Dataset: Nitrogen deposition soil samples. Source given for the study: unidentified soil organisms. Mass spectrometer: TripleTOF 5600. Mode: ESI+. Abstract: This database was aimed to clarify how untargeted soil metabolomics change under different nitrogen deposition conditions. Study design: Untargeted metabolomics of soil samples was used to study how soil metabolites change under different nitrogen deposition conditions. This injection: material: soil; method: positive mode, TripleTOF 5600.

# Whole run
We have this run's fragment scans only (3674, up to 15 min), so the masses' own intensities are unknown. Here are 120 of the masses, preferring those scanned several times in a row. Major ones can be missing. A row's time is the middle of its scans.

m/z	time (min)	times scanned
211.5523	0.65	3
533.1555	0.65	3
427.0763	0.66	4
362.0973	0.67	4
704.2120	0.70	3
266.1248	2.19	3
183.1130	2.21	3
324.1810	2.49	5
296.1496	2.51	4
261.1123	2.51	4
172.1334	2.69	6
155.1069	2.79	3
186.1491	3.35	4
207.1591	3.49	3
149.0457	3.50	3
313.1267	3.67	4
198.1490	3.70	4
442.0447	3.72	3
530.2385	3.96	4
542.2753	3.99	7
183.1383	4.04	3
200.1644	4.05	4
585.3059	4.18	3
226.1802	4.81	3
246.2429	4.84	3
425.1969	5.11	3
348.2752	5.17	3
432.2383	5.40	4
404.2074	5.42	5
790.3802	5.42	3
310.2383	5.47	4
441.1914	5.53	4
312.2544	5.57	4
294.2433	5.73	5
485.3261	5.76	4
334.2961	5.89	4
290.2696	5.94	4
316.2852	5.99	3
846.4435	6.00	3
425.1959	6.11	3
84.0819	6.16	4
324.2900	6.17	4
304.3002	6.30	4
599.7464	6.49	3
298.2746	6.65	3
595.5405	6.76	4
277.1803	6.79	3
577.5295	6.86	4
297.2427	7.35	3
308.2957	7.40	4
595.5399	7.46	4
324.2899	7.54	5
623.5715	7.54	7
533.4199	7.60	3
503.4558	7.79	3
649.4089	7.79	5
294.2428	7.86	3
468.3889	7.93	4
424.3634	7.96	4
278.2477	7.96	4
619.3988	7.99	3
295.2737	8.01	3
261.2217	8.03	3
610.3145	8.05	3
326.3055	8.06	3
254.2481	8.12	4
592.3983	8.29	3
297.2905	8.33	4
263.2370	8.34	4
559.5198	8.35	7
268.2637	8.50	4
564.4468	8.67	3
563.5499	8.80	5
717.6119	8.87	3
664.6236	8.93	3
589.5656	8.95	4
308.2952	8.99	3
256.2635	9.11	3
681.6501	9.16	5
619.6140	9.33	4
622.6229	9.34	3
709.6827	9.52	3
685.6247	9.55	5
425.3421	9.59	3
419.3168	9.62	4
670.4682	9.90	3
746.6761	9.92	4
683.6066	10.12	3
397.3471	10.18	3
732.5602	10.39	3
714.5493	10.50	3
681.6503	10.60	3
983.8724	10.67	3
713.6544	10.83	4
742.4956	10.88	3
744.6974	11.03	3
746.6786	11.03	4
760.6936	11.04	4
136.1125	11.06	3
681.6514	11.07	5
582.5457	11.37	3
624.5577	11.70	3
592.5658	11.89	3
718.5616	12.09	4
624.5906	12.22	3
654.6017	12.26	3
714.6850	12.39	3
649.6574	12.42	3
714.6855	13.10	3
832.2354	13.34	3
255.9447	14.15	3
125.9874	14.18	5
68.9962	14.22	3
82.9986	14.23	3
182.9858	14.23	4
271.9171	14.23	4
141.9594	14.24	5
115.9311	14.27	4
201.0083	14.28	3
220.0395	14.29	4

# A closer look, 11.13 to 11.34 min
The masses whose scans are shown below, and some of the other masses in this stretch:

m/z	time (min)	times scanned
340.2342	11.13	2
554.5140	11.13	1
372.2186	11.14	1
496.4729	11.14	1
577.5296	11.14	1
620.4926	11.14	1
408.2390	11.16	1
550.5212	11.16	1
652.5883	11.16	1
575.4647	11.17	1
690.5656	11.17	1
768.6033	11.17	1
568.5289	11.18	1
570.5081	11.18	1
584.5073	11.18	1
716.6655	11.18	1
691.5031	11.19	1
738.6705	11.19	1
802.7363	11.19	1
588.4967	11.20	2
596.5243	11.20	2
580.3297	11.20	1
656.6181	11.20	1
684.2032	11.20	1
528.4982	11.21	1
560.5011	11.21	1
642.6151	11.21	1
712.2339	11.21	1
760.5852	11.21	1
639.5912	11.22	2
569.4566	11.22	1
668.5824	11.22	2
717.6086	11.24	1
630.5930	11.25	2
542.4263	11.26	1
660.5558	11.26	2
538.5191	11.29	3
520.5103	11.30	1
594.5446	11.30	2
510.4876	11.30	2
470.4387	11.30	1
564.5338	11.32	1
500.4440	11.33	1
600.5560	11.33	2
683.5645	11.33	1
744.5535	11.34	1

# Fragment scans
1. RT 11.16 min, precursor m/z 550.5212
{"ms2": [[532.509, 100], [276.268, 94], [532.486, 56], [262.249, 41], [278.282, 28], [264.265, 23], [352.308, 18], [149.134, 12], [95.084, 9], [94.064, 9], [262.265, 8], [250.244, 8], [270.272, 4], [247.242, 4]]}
Likely formula C35H67NO3 ([M+H]+, ion C35H68NO3+).
Peak formulas, by exact mass:
  532.509 C35H66NO2+ loss of H2O
  276.268 C19H34N+
  149.134 C11H17+
  94.064 C6H8N+

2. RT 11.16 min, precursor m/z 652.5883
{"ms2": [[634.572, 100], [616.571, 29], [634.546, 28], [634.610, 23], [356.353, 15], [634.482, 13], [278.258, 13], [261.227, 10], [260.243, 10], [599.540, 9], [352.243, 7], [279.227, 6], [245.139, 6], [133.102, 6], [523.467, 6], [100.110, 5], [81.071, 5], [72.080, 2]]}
Best ion formula, uncertain: C40H78NO5+.

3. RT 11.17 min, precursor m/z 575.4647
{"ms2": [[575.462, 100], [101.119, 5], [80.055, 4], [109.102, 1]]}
Ion formula C34H64NaO5+; adduct and structure open. Another ion of the same compound would help confirm this.

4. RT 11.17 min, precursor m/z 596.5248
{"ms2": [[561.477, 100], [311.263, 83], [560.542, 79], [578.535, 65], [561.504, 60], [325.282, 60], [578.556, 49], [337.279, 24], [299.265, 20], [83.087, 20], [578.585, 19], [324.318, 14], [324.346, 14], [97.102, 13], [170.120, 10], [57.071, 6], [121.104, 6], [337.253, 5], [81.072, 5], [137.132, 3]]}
Best ion formula, uncertain: C36H70NO5+.

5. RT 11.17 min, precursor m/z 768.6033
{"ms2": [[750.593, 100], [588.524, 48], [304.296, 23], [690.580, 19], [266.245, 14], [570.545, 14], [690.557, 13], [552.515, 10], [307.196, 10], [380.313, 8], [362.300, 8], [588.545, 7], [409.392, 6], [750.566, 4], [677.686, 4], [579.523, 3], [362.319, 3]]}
Mass differences fit H2O to 750.593, C6H6 to 690.557.

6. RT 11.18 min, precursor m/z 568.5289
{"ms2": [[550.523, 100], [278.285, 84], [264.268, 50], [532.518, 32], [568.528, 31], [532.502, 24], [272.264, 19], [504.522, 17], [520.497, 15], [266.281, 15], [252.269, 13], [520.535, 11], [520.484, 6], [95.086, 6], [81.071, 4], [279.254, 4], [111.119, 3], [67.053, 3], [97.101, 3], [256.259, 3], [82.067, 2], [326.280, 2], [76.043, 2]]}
[M+H]+ of Cer 35:1;O3, C35H69NO4.
Peak formulas, by exact mass:
  568.528 C35H70NO4+ (precursor)
  550.523 C35H68NO3+ loss of H2O
  278.285 C19H36N+
  264.268 C18H34N+
  252.269 C17H34N+
  95.086 C7H11+
  81.071 C6H9+

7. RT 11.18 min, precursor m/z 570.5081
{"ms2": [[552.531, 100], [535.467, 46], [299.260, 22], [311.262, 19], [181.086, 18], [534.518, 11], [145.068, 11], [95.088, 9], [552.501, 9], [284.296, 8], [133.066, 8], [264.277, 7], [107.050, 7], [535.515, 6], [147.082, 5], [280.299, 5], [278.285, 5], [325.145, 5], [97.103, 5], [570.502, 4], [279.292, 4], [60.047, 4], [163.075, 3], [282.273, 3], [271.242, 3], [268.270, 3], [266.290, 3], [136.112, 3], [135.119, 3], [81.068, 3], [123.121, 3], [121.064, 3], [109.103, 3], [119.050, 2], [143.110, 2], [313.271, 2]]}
diacylglycerol; DG 15:0_16:1; C34H64O5; [M+NH4]+.
Peak formulas, by exact mass:
  552.501 C34H66NO4+ loss of H2O
  299.260 C18H35O3+
  284.296 C18H38NO+
  280.299 C19H38N+
  278.285 C19H36N+
  181.086 C10H13O3+
  133.066 C9H9O+
  107.050 C7H7O+
  97.103 C7H13+

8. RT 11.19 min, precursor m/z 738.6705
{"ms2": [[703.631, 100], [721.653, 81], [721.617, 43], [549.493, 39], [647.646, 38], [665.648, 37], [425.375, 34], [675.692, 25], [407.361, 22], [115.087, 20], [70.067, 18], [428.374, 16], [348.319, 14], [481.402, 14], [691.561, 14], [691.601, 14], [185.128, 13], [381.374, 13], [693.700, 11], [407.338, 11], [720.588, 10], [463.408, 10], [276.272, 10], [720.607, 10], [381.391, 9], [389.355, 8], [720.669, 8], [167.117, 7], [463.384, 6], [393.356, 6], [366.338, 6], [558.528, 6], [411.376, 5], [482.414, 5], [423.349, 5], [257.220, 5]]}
Mass differences fit H2O + NH3 to 703.631. By mass alone: 115.087 C5H11N2O+.

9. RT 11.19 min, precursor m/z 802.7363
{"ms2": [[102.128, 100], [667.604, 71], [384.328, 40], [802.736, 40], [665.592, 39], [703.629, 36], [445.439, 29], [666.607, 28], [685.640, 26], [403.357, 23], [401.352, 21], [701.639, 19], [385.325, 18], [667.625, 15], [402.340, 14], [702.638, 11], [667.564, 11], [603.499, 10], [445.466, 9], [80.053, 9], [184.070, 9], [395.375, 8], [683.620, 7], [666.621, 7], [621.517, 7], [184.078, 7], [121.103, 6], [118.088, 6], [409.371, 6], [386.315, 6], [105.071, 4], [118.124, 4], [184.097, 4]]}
By mass alone: 118.088 C5H12NO2+, 102.128 C6H16N+.

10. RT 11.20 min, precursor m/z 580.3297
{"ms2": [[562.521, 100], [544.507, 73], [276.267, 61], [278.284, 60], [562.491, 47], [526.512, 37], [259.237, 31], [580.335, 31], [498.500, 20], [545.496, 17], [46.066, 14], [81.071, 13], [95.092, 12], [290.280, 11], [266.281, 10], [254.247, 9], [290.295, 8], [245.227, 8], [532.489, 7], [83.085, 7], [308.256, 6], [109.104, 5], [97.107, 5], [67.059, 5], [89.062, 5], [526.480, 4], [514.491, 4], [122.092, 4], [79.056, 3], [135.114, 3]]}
By mass alone: 83.085 C6H11+, 81.071 C6H9+, 46.066 C2H8N+.

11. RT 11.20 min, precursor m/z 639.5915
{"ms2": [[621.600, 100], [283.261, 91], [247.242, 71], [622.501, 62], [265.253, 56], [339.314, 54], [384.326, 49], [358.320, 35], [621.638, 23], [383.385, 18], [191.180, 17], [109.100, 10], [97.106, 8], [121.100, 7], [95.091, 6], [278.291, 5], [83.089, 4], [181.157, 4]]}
Best ion formula, uncertain: C40H79O5+. A better scan would help confirm this.

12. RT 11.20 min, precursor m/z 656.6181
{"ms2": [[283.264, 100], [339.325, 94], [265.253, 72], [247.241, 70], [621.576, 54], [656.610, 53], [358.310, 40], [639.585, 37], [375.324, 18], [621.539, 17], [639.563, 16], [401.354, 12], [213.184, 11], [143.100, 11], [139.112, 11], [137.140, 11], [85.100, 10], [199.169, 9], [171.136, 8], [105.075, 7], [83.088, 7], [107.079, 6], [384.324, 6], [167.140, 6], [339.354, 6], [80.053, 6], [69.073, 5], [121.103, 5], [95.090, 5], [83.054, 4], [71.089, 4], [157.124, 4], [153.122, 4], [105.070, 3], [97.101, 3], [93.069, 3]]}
Candidate ion formulas, none certain: C40H82NO5+, score 0.69. If right, neutral C40H78O5, [M+NH4]+. Under C40H82NO5+: fragment formulas: 358.310 C24H40NO+, 339.325 C22H43O2+, 283.264 C18H35O2+, 265.253 C18H33O+, 247.241 C18H31+, 213.184 C13H25O2+, 199.169 C12H23O2+, 139.112 C9H15O+, 121.103 C9H13+, 85.100 C6H13+.

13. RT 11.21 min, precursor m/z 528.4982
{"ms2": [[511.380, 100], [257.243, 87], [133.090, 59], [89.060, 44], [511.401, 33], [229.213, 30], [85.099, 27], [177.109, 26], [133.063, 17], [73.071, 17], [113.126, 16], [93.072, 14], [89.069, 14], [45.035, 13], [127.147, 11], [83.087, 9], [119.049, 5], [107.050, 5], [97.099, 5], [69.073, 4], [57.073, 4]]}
By mass alone: 127.147 C9H19+, 89.060 C4H9O2+.

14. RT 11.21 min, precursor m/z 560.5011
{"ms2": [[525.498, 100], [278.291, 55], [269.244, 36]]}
Ion formula C34H67NNaO3+; adduct and structure open. Another ion of the same compound would help confirm this.

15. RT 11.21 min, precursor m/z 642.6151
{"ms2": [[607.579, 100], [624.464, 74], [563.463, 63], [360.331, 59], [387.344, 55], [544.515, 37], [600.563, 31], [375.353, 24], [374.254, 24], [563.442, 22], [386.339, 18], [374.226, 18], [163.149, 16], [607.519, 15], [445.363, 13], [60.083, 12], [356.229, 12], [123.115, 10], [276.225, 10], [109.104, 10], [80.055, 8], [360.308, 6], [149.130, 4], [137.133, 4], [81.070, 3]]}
Mass differences fit H2O + NH3 to 607.579. By mass alone: 163.149 C12H19+.

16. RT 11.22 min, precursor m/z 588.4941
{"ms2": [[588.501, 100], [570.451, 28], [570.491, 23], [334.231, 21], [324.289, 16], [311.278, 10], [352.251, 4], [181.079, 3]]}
Best ion formula, uncertain: C35H67NNaO4+. Another ion of the same compound would help confirm this.

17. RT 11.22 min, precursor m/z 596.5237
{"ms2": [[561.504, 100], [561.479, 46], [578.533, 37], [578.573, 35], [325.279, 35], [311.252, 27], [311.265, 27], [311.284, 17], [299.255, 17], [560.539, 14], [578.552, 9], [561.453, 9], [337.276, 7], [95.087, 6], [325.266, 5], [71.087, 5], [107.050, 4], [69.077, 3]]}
Best ion formula, uncertain: C36H70NO5+. A better scan would help confirm this.

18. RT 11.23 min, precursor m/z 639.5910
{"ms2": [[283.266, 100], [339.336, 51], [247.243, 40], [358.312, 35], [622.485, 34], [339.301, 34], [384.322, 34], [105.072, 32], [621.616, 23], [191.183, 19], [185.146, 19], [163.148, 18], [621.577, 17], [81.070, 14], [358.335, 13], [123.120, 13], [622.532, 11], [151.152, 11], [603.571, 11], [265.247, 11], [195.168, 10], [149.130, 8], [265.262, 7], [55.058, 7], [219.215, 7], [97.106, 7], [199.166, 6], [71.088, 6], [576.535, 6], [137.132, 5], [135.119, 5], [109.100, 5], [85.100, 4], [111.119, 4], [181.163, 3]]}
Best ion formula, uncertain: C40H79O5+.

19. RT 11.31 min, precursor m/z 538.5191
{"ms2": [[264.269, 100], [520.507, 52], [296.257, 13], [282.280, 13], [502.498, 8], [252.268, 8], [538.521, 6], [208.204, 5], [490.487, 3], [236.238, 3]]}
The fragments point to ceramide: Cer 18:1;O2/16:0, C34H67NO3, [M+H]+.
Peak formulas, by exact mass:
  538.521 C34H68NO3+ (precursor)
  520.507 C34H66NO2+ loss of H2O
  502.498 C34H64NO+ loss of 2 H2O
  296.257 C18H34NO2+
  282.280 C18H36NO+
  264.269 C18H34N+
  252.268 C17H34N+

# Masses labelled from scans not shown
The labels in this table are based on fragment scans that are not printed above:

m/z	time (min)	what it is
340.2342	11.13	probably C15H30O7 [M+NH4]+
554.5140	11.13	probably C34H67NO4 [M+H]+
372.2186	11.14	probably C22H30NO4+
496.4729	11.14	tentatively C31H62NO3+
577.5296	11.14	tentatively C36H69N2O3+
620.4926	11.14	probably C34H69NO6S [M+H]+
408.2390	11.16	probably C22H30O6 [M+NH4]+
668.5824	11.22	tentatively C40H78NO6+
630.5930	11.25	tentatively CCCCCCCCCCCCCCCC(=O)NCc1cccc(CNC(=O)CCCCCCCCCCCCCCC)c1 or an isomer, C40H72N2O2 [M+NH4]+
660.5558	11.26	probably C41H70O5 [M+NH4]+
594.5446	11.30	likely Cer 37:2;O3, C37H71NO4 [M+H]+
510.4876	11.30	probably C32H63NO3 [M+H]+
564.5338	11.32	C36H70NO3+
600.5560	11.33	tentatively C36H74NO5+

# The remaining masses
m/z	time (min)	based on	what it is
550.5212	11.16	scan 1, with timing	probably [M+H-H2O]+ of the molecule that gives 568.5289 (Cer 35:1;O3)
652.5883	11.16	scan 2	tentatively C40H78NO5+
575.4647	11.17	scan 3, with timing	probably [M+Na]+ of the molecule that gives 570.5081 (DG 15:0_16:1)
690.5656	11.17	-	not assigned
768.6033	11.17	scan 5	not assigned
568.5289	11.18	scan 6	Cer 35:1;O3, C35H69NO4 [M+H]+
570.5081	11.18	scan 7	DG 15:0_16:1, C34H64O5 [M+NH4]+
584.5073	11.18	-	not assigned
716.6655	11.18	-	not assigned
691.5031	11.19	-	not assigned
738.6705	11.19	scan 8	not assigned
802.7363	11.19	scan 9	not assigned
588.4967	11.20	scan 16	tentatively C35H67NNaO4+
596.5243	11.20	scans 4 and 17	tentatively C36H70NO5+
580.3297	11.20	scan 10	not assigned
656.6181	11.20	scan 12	not assigned
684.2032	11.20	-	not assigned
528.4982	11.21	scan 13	not assigned
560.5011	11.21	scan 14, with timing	probably [M+Na]+ of the molecule that gives 538.5191 (Cer 18:1;O2/16:0)
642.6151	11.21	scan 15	not assigned
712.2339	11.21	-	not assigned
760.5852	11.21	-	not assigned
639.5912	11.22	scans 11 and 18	tentatively C40H79O5+
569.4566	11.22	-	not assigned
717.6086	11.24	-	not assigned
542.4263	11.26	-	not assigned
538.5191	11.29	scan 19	Cer 18:1;O2/16:0, C34H67NO3 [M+H]+
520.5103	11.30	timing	probably [M+H-H2O]+ of the molecule that gives 538.5191 (Cer 18:1;O2/16:0)
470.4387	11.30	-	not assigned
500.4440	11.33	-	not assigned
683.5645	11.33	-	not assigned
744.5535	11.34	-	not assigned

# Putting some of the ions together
- At 11.18 min, 2 masses probably come from one molecule, Cer 35:1;O3 (C35H69NO4): 568.5289 [M+H]+ and 550.5212 [M+H-H2O]+.
- At 11.18 min, 2 masses probably come from one molecule, DG 15:0_16:1 (C34H64O5): 570.5081 [M+NH4]+ and 575.4647 [M+Na]+.
- At 11.29 min, 3 masses probably come from one molecule, Cer 18:1;O2/16:0 (C34H67NO3): 538.5191 [M+H]+, 560.5011 [M+Na]+ and 520.5103 [M+H-H2O]+.